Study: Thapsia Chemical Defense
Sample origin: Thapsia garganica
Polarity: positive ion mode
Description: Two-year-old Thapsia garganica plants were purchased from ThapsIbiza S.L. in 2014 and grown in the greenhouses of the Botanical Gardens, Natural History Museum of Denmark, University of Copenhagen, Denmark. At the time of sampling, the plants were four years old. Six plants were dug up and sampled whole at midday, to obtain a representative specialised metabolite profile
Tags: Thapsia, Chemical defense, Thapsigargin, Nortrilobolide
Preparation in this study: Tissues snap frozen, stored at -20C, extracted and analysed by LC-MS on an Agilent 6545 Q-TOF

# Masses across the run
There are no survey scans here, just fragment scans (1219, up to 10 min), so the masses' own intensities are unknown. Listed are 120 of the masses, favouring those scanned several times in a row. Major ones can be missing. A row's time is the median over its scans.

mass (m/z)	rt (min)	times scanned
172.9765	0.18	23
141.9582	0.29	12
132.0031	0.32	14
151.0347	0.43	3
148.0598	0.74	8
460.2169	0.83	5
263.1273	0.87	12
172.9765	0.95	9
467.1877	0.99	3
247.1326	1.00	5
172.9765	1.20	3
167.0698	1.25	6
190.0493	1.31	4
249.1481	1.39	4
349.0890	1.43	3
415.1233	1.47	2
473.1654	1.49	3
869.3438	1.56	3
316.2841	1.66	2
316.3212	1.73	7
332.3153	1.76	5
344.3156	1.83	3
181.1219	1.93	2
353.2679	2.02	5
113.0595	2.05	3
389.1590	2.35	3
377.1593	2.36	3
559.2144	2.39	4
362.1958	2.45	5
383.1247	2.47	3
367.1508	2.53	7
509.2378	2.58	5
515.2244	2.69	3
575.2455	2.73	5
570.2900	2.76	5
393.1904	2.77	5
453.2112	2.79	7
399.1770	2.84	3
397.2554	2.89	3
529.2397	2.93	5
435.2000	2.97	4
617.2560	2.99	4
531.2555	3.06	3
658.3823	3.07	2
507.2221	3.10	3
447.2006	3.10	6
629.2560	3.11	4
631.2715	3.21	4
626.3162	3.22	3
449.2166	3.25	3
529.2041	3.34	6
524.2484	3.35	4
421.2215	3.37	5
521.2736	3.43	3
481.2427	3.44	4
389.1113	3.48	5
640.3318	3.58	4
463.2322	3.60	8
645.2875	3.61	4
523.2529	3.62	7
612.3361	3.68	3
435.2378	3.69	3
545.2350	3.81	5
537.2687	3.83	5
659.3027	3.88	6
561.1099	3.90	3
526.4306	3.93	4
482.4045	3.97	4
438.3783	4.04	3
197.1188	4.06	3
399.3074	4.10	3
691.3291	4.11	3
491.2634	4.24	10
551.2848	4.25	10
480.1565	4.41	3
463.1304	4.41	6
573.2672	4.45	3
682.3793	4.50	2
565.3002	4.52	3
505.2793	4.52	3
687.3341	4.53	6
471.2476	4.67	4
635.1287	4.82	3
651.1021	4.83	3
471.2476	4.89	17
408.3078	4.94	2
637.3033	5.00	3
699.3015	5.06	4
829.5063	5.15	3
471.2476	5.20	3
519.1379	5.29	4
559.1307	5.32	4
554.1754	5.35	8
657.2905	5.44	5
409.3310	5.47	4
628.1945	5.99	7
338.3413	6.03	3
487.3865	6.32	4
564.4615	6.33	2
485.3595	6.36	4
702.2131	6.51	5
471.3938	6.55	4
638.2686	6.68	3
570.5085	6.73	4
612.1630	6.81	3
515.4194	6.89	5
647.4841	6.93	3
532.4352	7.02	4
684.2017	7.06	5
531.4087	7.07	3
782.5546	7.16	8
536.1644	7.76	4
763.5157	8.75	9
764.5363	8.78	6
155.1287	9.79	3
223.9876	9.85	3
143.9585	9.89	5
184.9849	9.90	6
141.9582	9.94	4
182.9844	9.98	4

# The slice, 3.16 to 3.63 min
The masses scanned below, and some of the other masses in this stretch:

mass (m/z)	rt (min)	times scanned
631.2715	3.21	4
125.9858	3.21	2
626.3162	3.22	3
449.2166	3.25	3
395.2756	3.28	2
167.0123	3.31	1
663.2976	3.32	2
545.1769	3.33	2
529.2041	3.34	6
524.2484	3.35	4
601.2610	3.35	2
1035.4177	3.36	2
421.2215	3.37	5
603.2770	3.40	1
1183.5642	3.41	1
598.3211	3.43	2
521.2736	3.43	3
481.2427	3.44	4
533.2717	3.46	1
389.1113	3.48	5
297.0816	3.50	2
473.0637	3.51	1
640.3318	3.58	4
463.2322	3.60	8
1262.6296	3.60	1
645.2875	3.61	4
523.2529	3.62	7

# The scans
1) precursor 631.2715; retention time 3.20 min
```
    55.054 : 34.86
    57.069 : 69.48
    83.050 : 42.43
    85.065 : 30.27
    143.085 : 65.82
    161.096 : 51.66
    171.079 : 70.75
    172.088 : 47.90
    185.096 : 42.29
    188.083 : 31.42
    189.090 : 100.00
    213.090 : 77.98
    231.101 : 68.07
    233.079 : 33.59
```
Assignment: Ion formula probably C31H44NaO12+. This scan alone may not settle the call. Estimated probability 0.70.
Peaks: 55.054 C4H7+; 57.069 C4H9+; 83.050 C5H7O+; 85.065 C5H9O+; 143.085 C11H11+; 161.096 C11H13O+; 171.079 C12H11O+; 172.088 C12H12O+•; 185.096 C13H13O+; 188.083 C12H12O2+•; 189.090 C12H13O2+; 213.090 C14H13O2+; 231.101 C14H15O3+

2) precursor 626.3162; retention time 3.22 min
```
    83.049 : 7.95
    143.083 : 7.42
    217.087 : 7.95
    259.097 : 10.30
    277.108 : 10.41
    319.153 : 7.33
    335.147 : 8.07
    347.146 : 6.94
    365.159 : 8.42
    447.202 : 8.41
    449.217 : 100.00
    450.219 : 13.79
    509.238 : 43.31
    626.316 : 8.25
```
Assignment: Likely formula C31H44O12 ([M+NH4]+, ion C31H48NO12+). Estimated probability 0.95. Class: Carboxylic acids and derivatives.
Ranked candidates for C31H44O12 [M+NH4]+: CC=C(C)C(=O)OC1C(C)=C2C(C1OC(=O)CC(C)C)C(C)(OC(C)=O)CC(OC(=O)CCC)C1(O)C2OC(=O)C1(C)O (0.09); CC=C(C)C(=O)OC1C(C)=C2C(C1OC(=O)CCCC)C(C)(OC(C)=O)CC(OC(=O)CCC)C1(O)C2OC(=O)C1(C)O (0.05); none of these (0.86)
Peaks: 83.049 C5H7O+; 217.087 C13H13O3+; 259.097 C15H15O4+; 277.108 C18H15NO2+•; 319.153 C18H23O5+; 335.147 C18H23O6+; 347.146 C19H23O6+; 365.159 C19H25O7+; 447.202 C24H31O8+; 449.217 C24H33O8+; 509.238 C26H37O10+; 626.316 C31H48NO12+ (precursor)

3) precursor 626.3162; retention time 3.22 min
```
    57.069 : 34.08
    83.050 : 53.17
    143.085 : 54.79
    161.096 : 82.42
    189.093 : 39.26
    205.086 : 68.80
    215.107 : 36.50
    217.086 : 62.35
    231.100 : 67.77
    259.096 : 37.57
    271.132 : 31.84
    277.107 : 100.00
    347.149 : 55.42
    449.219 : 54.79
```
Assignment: Likely formula C31H44O12 ([M+NH4]+, ion C31H48NO12+). Estimated probability 0.93. Class: Carboxylic acids and derivatives.
Ranked candidates for C31H44O12 [M+NH4]+: CC=C(C)C(=O)OC1C(C)=C2C(C1OC(=O)CC(C)C)C(C)(OC(C)=O)CC(OC(=O)CCC)C1(O)C2OC(=O)C1(C)O (0.17); CC=C(C)C(=O)OC1C(C)=C2C(C1OC(=O)CCCC)C(C)(OC(C)=O)CC(OC(=O)CCC)C1(O)C2OC(=O)C1(C)O (0.06); none of these (0.77)
Peaks: 57.069 C4H9+; 83.050 C5H7O+; 143.085 C11H11+; 161.096 C11H13O+; 205.086 C12H13O3+; 215.107 C14H15O2+; 217.086 C13H13O3+; 231.100 C14H15O3+; 259.096 C15H15O4+; 271.132 C17H19O3+; 277.107 C15H17O5+; 347.149 C19H23O6+; 449.219 C24H33O8+

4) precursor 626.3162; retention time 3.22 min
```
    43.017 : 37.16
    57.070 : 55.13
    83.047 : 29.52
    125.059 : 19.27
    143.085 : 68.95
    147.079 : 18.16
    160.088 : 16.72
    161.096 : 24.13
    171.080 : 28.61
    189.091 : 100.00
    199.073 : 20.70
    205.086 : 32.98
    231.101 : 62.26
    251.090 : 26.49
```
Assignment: Likely formula C31H44O12 ([M+NH4]+, ion C31H48NO12+). Estimated probability 0.94. Class: Carboxylic acids and derivatives.
Ranked candidates for C31H44O12 [M+NH4]+: CC=C(C)C(=O)OC1C(C)=C2C(C1OC(=O)CC(C)C)C(C)(OC(C)=O)CC(OC(=O)CCC)C1(O)C2OC(=O)C1(C)O (0.17); CC=C(C)C(=O)OC1C(C)=C2C(C1OC(=O)CCCC)C(C)(OC(C)=O)CC(OC(=O)CCC)C1(O)C2OC(=O)C1(C)O (0.06); none of these (0.77)
Peaks: 43.017 C2H3O+; 57.070 C4H9+; 125.059 C7H9O2+; 143.085 C11H11+; 160.088 C11H12O+•; 161.096 C11H13O+; 171.080 C12H11O+; 189.091 C12H13O2+; 199.073 C13H11O2+; 205.086 C12H13O3+; 231.101 C14H15O3+; 251.090 C13H15O5+

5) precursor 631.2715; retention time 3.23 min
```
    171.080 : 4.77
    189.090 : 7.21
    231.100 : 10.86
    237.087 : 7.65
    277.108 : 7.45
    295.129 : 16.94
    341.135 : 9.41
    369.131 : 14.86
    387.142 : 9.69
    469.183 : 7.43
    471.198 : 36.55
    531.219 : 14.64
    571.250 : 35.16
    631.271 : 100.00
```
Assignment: Appears at about the same time as scan 2, and the two masses fit one molecule, C31H44O12, as [M+NH4]+ there and [M+Na]+ here. Tentatively CC=C(C)C(=O)OC1C(C)=C2C(C1OC(=O)CC(C)C)C(C)(OC(C)=O)CC(OC(=O)CCC)C1(O)C2OC(=O)C1(C)O or a related isomer (C31H44O12, [M+Na]+). Estimated probability 0.50. Class: Carboxylic acids and derivatives.
Ranked candidates for C31H44O12 [M+Na]+: CC=C(C)C(=O)OC1C(C)=C2C(C1OC(=O)CC(C)C)C(C)(OC(C)=O)CC(OC(=O)CCC)C1(O)C2OC(=O)C1(C)O (0.13); CC=C(C)C(=O)OC1C(C)=C2C(C1OC(=O)CCCC)C(C)(OC(C)=O)CC(OC(=O)CCC)C1(O)C2OC(=O)C1(C)O (0.07); CC=C(C)C(=O)OC1C(C)=C2C(C1OC(=O)CCC)C(C)(OC(C)=O)CC(OC(=O)C(C)CC)C1(O)C2OC(=O)C1(C)O (in silico) (0.05); none of these (0.75)
Peaks: 171.080 C12H11O+; 189.090 C12H13O2+; 237.087 C14H14NaO2+; 277.108 C15H17O5+; 295.129 C17H20NaO3+; 341.135 C18H22NaO5+; 469.183 C24H30NaO8+; 571.250 C29H40NaO10+; 631.271 C31H44NaO12+ (precursor)

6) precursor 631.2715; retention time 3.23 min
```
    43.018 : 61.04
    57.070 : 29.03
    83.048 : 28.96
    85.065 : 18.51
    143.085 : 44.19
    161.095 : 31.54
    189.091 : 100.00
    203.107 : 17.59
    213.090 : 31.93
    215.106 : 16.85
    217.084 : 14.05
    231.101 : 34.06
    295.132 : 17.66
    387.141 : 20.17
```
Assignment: Elutes with scan 2, and together they fit one molecule, C31H44O12, as [M+NH4]+ there and [M+Na]+ here. The ion is then C31H44NaO12+.
Peaks: 43.018 C2H3O+; 57.070 C4H9+; 83.048 C5H7O+; 85.065 C5H9O+; 143.085 C11H11+; 161.095 C11H13O+; 189.091 C12H13O2+; 203.107 C13H15O2+; 213.090 C14H13O2+; 215.106 C14H15O2+; 231.101 C14H15O3+; 295.132 C19H19O3+

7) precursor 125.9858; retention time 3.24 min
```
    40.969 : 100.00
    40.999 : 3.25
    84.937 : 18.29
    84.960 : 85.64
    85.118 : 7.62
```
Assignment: Likely inorganic or metal-containing ion. This scan alone may not settle the call. Estimated probability 0.70.

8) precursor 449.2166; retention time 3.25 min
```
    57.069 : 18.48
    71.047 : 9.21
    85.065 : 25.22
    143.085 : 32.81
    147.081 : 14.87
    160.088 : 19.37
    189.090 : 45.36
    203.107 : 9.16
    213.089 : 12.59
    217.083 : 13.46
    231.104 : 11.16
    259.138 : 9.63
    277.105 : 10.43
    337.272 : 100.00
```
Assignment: Ion formula probably C24H33O8+. Estimated probability 0.83.
Peaks: 57.069 C4H9+; 85.065 C5H9O+; 143.085 C11H11+; 147.081 C10H11O+; 160.088 C11H12O+•; 189.090 C12H13O2+; 203.107 C13H15O2+; 213.089 C14H13O2+; 277.105 C15H17O5+

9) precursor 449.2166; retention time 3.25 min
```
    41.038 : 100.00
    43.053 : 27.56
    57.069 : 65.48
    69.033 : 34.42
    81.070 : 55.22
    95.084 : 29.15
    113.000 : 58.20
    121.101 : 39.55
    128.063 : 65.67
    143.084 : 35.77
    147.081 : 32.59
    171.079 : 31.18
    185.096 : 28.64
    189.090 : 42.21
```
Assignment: Ion formula probably C24H33O8+. Estimated probability 0.86.
Peaks: 41.038 C3H5+; 43.053 C3H7+; 57.069 C4H9+; 69.033 C4H5O+; 81.070 C6H9+; 121.101 C9H13+; 128.063 C10H8+•; 143.084 C11H11+; 147.081 C10H11O+; 171.079 C12H11O+; 185.096 C13H13O+; 189.090 C12H13O2+

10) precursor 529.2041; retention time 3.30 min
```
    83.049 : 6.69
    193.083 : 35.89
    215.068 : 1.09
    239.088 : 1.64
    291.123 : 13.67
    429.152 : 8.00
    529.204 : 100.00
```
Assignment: [M+Na]+ of C26H34O10, probably Neohelmanthicin A, CC=C(C)C(=O)OC(c1cc(OC)c2c(c1)OCO2)C(C)OC(=O)C(C)(O)C(C)OC(=O)C(C)=CC. Estimated probability 0.72. Class: Benzodioxoles.
Ranked candidates for C26H34O10 [M+Na]+: Neohelmanthicin A, CC=C(C)C(=O)OC(c1cc(OC)c2c(c1)OCO2)C(C)OC(=O)C(C)(O)C(C)OC(=O)C(C)=CC (0.72); CC=C(C)C(=O)OC(c1cc(OC)c2c(c1)OCO2)C(C)OC(=O)C(C)(OC(=O)C(C)=CC)C(C)O (0.03); none of these (0.25)
Peaks: 83.049 C5H7O+; 193.083 C9H14NaO3+; 239.088 C10H16NaO5+; 291.123 C16H19O5+; 529.204 C26H34NaO10+ (precursor)

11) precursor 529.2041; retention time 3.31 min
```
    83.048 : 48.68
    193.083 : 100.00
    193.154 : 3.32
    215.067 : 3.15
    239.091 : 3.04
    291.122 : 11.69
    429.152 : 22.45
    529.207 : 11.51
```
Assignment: [M+Na]+ of C26H34O10, probably Neohelmanthicin A, CC=C(C)C(=O)OC(c1cc(OC)c2c(c1)OCO2)C(C)OC(=O)C(C)(O)C(C)OC(=O)C(C)=CC. Estimated probability 0.73. Class: Benzodioxoles.
Ranked candidates for C26H34O10 [M+Na]+: Neohelmanthicin A, CC=C(C)C(=O)OC(c1cc(OC)c2c(c1)OCO2)C(C)OC(=O)C(C)(O)C(C)OC(=O)C(C)=CC (0.73); CC=C(C)C(=O)OC(c1cc(OC)c2c(c1)OCO2)C(C)OC(=O)C(C)(OC(=O)C(C)=CC)C(C)O (0.03); none of these (0.24)
Peaks: 83.048 C5H7O+; 193.083 C9H14NaO3+; 291.122 C16H19O5+; 529.207 C26H34NaO10+ (precursor)

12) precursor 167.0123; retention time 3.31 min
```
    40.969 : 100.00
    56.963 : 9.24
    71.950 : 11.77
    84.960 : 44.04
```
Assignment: Likely inorganic or metal-containing ion. Estimated probability 0.80.

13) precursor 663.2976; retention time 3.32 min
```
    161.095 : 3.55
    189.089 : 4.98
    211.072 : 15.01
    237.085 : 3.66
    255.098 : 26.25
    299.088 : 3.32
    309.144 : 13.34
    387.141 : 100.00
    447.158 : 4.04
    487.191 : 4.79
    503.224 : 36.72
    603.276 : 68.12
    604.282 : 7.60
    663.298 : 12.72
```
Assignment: Likely formula C32H48O13 ([M+Na]+, ion C32H48NaO13+). Estimated probability 0.93. Class: Carboxylic acids and derivatives.
Peaks: 211.072 C12H12NaO2+; 255.098 C14H16NaO3+; 309.144 C18H22NaO3+; 447.158 C21H28NaO9+; 487.191 C24H32NaO9+; 603.276 C30H44NaO11+; 663.298 C32H48NaO13+ (precursor)

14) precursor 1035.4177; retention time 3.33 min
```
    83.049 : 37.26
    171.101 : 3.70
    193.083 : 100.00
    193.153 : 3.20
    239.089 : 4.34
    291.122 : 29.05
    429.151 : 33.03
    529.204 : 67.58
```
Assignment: Appears at about the same time as scan 10, and the two masses fit one molecule, C26H34O10, as [M+Na]+ there and [2M+Na]+ here. That would make the ion C52H68NaO20+.
Peaks: 83.049 C5H7O+; 193.083 C9H14NaO3+; 239.089 C10H16NaO5+; 291.122 C16H19O5+

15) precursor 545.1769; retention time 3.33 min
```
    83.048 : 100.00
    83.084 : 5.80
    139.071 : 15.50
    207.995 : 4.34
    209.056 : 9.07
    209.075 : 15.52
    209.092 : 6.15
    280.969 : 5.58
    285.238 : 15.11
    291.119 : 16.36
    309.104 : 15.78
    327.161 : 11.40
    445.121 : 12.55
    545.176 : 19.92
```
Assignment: Appears at about the same time as scan 10, and together they fit one molecule, C26H34O10, as [M+Na]+ there and [M+K]+ here. The ion is then C26H34KO10+.
Peaks: 83.048 C5H7O+; 83.084 C6H11+; 209.056 C9H14KO3+; 209.092 C10H18KO2+; 280.969 C9H6KO8+; 291.119 C11H24KO6+; 545.176 C26H34KO10+ (precursor)

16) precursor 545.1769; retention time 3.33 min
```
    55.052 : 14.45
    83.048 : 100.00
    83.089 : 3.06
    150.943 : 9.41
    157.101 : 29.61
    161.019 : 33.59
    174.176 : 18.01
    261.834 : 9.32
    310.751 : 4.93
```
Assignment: Appears at about the same time as scan 10, and the two masses fit one molecule, C26H34O10, as [M+Na]+ there and [M+K]+ here. That would make the ion C26H34KO10+.
Peaks: 83.048 C5H7O+; 150.943 C4KO4+; 157.101 C12H13+

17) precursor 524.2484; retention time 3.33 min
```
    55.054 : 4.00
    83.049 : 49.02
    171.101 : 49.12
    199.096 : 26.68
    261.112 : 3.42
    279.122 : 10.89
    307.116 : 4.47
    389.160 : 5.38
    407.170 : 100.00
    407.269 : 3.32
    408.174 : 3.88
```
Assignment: Comes out with scan 10, and together they fit one molecule, C26H34O10, as [M+Na]+ there and [M+NH4]+ here. [M+NH4]+ of C26H34O10; best candidate, uncertain: Neohelmanthicin A, CC=C(C)C(=O)OC(c1cc(OC)c2c(c1)OCO2)C(C)OC(=O)C(C)(O)C(C)OC(=O)C(C)=CC. Estimated probability 0.53. Class: Benzodioxoles.
Ranked candidates for C26H34O10 [M+NH4]+: Neohelmanthicin A, CC=C(C)C(=O)OC(c1cc(OC)c2c(c1)OCO2)C(C)OC(=O)C(C)(O)C(C)OC(=O)C(C)=CC (0.53); CC=C(C)C(=O)OC(c1cc(OC)c2c(c1)OCO2)C(C)OC(=O)C(C)(OC(=O)C(C)=CC)C(C)O (0.04); none of these (0.43)
Peaks: 55.054 C4H7+; 83.049 C5H7O+; 171.101 C9H15O3+; 199.096 C10H15O4+; 279.122 C15H19O5+; 307.116 C16H19O6+; 389.160 C21H25O7+; 407.170 C21H27O8+

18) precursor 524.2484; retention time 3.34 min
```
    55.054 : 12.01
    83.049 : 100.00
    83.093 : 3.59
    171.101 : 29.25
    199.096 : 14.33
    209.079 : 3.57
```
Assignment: Elutes with scan 10, and together they fit one molecule, C26H34O10, as [M+Na]+ there and [M+NH4]+ here. The ion is then C26H38NO10+.
Ranked candidates for C26H34O10 [M+NH4]+: Neohelmanthicin A, CC=C(C)C(=O)OC(c1cc(OC)c2c(c1)OCO2)C(C)OC(=O)C(C)(O)C(C)OC(=O)C(C)=CC (0.42); none of these (0.58)
Peaks: 55.054 C4H7+; 83.049 C5H7O+; 171.101 C9H15O3+; 199.096 C10H15O4+

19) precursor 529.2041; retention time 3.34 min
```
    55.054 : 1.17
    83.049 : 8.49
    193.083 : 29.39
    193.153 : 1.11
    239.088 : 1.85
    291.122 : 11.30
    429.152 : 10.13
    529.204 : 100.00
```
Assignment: [M+Na]+ of C26H34O10, probably Neohelmanthicin A, CC=C(C)C(=O)OC(c1cc(OC)c2c(c1)OCO2)C(C)OC(=O)C(C)(O)C(C)OC(=O)C(C)=CC. Estimated probability 0.73. Class: Benzodioxoles.
Ranked candidates for C26H34O10 [M+Na]+: Neohelmanthicin A, CC=C(C)C(=O)OC(c1cc(OC)c2c(c1)OCO2)C(C)OC(=O)C(C)(O)C(C)OC(=O)C(C)=CC (0.73); CC=C(C)C(=O)OC(c1cc(OC)c2c(c1)OCO2)C(C)OC(=O)C(C)(OC(=O)C(C)=CC)C(C)O (0.03); none of these (0.24)
Peaks: 83.049 C5H7O+; 193.083 C9H14NaO3+; 239.088 C10H16NaO5+; 291.122 C16H19O5+; 529.204 C26H34NaO10+ (precursor)

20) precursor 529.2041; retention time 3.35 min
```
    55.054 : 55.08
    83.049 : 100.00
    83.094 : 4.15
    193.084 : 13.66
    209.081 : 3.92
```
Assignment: [M+Na]+ of C26H34O10; best candidate, uncertain: Neohelmanthicin A, CC=C(C)C(=O)OC(c1cc(OC)c2c(c1)OCO2)C(C)OC(=O)C(C)(O)C(C)OC(=O)C(C)=CC. Estimated probability 0.60.
Ranked candidates for C26H34O10 [M+Na]+: Neohelmanthicin A, CC=C(C)C(=O)OC(c1cc(OC)c2c(c1)OCO2)C(C)OC(=O)C(C)(O)C(C)OC(=O)C(C)=CC (0.60); none of these (0.40)
Peaks: 55.054 C4H7+; 83.049 C5H7O+; 193.084 C9H14NaO3+

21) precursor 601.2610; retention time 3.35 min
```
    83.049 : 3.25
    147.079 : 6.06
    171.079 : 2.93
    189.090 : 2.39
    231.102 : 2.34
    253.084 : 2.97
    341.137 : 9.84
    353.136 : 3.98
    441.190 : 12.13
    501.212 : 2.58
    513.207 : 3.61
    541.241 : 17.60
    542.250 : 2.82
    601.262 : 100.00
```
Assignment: Likely formula C30H42O11 ([M+Na]+, ion C30H42NaO11+). Estimated probability 0.94.
Peaks: 83.049 C5H7O+; 147.079 C10H11O+; 171.079 C12H11O+; 189.090 C12H13O2+; 231.102 C14H15O3+; 501.212 C27H33O9+; 601.262 C30H42NaO11+ (precursor)

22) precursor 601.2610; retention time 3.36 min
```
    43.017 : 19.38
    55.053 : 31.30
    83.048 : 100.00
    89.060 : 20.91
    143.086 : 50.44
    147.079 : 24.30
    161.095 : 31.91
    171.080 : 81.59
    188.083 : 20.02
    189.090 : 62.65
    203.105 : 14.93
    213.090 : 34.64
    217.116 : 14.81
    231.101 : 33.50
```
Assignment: Likely formula C30H42O11 ([M+Na]+, ion C30H42NaO11+). This scan alone may not settle the call. Estimated probability 0.91.
Peaks: 43.017 C2H3O+; 55.053 C4H7+; 83.048 C5H7O+; 89.060 C4H9O2+; 143.086 C11H11+; 147.079 C10H11O+; 161.095 C11H13O+; 171.080 C12H11O+; 188.083 C12H12O2+•; 189.090 C12H13O2+; 213.090 C14H13O2+; 231.101 C14H15O3+

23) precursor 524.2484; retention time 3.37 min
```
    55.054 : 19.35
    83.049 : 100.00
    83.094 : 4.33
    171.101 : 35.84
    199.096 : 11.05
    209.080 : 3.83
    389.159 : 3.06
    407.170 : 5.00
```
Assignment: Comes out with scan 10, and the two masses fit one molecule, C26H34O10, as [M+Na]+ there and [M+NH4]+ here. The ion is then C26H38NO10+.
Ranked candidates for C26H34O10 [M+NH4]+: Neohelmanthicin A, CC=C(C)C(=O)OC(c1cc(OC)c2c(c1)OCO2)C(C)OC(=O)C(C)(O)C(C)OC(=O)C(C)=CC (0.42); none of these (0.58)
Peaks: 55.054 C4H7+; 83.049 C5H7O+; 171.101 C9H15O3+; 199.096 C10H15O4+; 407.170 C21H27O8+

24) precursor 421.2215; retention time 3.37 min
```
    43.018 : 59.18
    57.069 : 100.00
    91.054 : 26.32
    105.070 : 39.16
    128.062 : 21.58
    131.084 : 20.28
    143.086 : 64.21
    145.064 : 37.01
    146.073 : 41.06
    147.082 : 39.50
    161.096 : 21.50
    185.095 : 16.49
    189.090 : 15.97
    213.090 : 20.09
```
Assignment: Composition C23H33O7+; not identified further. May be an in-source fragment. Estimated probability 0.94.
Peaks: 43.018 C2H3O+; 57.069 C4H9+; 91.054 C7H7+; 105.070 C8H9+; 128.062 C10H8+•; 131.084 C10H11+; 143.086 C11H11+; 145.064 C10H9O+; 146.073 C10H10O+•; 161.096 C11H13O+; 185.095 C13H13O+; 189.090 C12H13O2+; 213.090 C14H13O2+

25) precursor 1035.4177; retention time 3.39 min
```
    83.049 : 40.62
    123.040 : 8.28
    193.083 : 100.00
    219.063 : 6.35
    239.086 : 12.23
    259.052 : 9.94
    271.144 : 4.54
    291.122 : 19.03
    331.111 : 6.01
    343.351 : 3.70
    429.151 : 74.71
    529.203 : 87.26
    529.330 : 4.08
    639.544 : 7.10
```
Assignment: Elutes with scan 10, and together they fit one molecule, C26H34O10, as [M+Na]+ there and [2M+Na]+ here. So this ion is probably C52H68NaO20+.
Peaks: 83.049 C5H7O+; 123.040 C5H8NaO2+; 193.083 C9H14NaO3+; 219.063 C10H12NaO4+; 239.086 C19H11+; 291.122 C16H19O5+; 331.111 C25H15O+

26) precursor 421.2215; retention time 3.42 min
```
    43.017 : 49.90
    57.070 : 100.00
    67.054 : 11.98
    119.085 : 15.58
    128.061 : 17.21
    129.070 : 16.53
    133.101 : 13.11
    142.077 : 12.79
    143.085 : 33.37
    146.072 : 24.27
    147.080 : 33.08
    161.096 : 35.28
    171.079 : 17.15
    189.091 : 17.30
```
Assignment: Composition C23H33O7+; not identified further. May be an in-source fragment. Estimated probability 0.94.
Peaks: 43.017 C2H3O+; 57.070 C4H9+; 67.054 C5H7+; 119.085 C9H11+; 128.061 C10H8+•; 129.070 C10H9+; 133.101 C10H13+; 142.077 C11H10+•; 143.085 C11H11+; 146.072 C10H10O+•; 147.080 C10H11O+; 161.096 C11H13O+; 171.079 C12H11O+; 189.091 C12H13O2+

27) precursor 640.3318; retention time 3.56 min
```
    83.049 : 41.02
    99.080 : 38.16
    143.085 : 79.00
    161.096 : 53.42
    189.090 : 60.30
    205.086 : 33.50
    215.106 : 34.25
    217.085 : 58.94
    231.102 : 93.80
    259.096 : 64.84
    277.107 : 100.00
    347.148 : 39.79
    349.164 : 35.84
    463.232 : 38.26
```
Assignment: Likely formula C32H46O12 ([M+NH4]+, ion C32H50NO12+). Estimated probability 0.97. Class: Carboxylic acids and derivatives.
Ranked candidates for C32H46O12 [M+NH4]+: thapsigargicin, CC=C(C)C(=O)OC1C(C)=C2C(C1OC(=O)CCCCC)C(C)(OC(C)=O)CC(OC(=O)CCC)C1(O)C2OC(=O)C1(C)O (0.43); CC=C(C)C(=O)OC1C(C)=C2C(C1OC(=O)CCCC)C(C)(OC(C)=O)CC(OC(=O)C(C)CC)C1(O)C2OC(=O)C1(C)O (0.07); none of these (0.50)
Peaks: 83.049 C5H7O+; 99.080 C6H11O+; 143.085 C11H11+; 161.096 C11H13O+; 189.090 C12H13O2+; 205.086 C12H13O3+; 215.106 C14H15O2+; 217.085 C13H13O3+; 231.102 C14H15O3+; 259.096 C15H15O4+; 277.107 C15H17O5+; 347.148 C19H23O6+; 349.164 C19H25O6+; 463.232 C25H35O8+

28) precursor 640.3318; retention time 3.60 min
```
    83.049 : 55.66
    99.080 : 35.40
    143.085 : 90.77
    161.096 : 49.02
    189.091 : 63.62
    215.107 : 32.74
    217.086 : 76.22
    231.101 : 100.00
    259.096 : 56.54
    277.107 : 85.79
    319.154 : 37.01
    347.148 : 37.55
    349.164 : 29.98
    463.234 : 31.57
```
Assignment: Likely formula C32H46O12 ([M+NH4]+, ion C32H50NO12+). Estimated probability 0.97. Class: Carboxylic acids and derivatives.
Ranked candidates for C32H46O12 [M+NH4]+: thapsigargicin, CC=C(C)C(=O)OC1C(C)=C2C(C1OC(=O)CCCCC)C(C)(OC(C)=O)CC(OC(=O)CCC)C1(O)C2OC(=O)C1(C)O (0.43); CC=C(C)C(=O)OC1C(C)=C2C(C1OC(=O)CCCC)C(C)(OC(C)=O)CC(OC(=O)C(C)CC)C1(O)C2OC(=O)C1(C)O (0.07); none of these (0.50)
Peaks: 83.049 C5H7O+; 99.080 C6H11O+; 143.085 C11H11+; 161.096 C11H13O+; 189.091 C12H13O2+; 215.107 C14H15O2+; 217.086 C13H13O3+; 231.101 C14H15O3+; 259.096 C15H15O4+; 277.107 C15H17O5+; 319.154 C18H23O5+; 347.148 C19H23O6+; 349.164 C19H25O6+; 463.234 C25H35O8+

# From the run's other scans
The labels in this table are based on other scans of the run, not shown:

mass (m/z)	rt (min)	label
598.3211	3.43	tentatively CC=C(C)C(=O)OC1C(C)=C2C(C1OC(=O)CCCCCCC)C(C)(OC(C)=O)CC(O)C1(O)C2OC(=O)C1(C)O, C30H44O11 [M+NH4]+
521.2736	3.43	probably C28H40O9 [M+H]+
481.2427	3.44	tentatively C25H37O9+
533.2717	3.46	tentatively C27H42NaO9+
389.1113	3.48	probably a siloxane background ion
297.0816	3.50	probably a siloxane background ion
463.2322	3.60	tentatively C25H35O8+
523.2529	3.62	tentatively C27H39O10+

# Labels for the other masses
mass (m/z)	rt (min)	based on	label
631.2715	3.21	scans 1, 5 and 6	tentatively CC=C(C)C(=O)OC1C(C)=C2C(C1OC(=O)CC(C)C)C(C)(OC(C)=O)CC(OC(=O)CCC)C1(O)C2OC(=O)C1(C)O or an isomer, C31H44O12 [M+Na]+
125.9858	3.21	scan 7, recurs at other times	probably an inorganic or metal-containing ion (perhaps background, or a peak's tail)
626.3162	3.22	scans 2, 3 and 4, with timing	probably [M+NH4]+ of the molecule that gives 631.2715 (C31H44O12)
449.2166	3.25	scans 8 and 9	tentatively C24H33O8+
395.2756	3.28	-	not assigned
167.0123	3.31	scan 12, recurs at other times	probably an inorganic or metal-containing ion (perhaps background, or a peak's tail)
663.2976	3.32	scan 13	probably C32H48O13 [M+Na]+
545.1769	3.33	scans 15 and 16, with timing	probably [M+K]+ of the molecule that gives 529.2041 (likely Neohelmanthicin A)
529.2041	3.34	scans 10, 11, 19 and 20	likely Neohelmanthicin A, C26H34O10 [M+Na]+
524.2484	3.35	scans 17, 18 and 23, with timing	probably [M+NH4]+ of the molecule that gives 529.2041 (likely Neohelmanthicin A)
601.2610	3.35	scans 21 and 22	probably C30H42O11 [M+Na]+
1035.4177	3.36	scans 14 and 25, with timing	probably [2M+Na]+ of the molecule that gives 529.2041 (likely Neohelmanthicin A)
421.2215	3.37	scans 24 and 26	C23H33O7+
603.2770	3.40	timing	probably [M+Na]+ of the molecule that gives 598.3211 (C30H44O11)
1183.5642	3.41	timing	probably [2M+Na]+ of the molecule that gives 598.3211 (C30H44O11)
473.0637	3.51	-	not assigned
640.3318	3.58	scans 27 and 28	probably C32H46O12 [M+NH4]+
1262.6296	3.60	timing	probably [2M+NH4]+ of the molecule that gives 640.3318 (C32H46O12)
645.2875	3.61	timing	probably [M+Na]+ of the molecule that gives 640.3318 (C32H46O12)

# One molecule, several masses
- At 3.21 min, 2 masses probably come from one molecule, tentatively CC=C(C)C(=O)OC1C(C)=C2C(C1OC(=O)CC(C)C)C(C)(OC(C)=O)CC(OC(=O)CCC)C1(O)C2OC(=O)C1(C)O or an isomer (C31H44O12): 631.2715 [M+Na]+ and 626.3162 [M+NH4]+.
- At 3.34 min, 4 masses probably come from one molecule, likely Neohelmanthicin A (C26H34O10): 529.2041 [M+Na]+, 524.2484 [M+NH4]+, 545.1769 [M+K]+ and 1035.4177 [2M+Na]+.
- At 3.43 min, 3 masses probably come from one molecule, tentatively CC=C(C)C(=O)OC1C(C)=C2C(C1OC(=O)CCCCCCC)C(C)(OC(C)=O)CC(O)C1(O)C2OC(=O)C1(C)O (C30H44O11): 598.3211 [M+NH4]+, 603.2770 [M+Na]+ and 1183.5642 [2M+Na]+.
- At 3.58 min, 3 masses probably come from one molecule, C32H46O12: 640.3318 [M+NH4]+, 645.2875 [M+Na]+ and 1262.6296 [2M+NH4]+.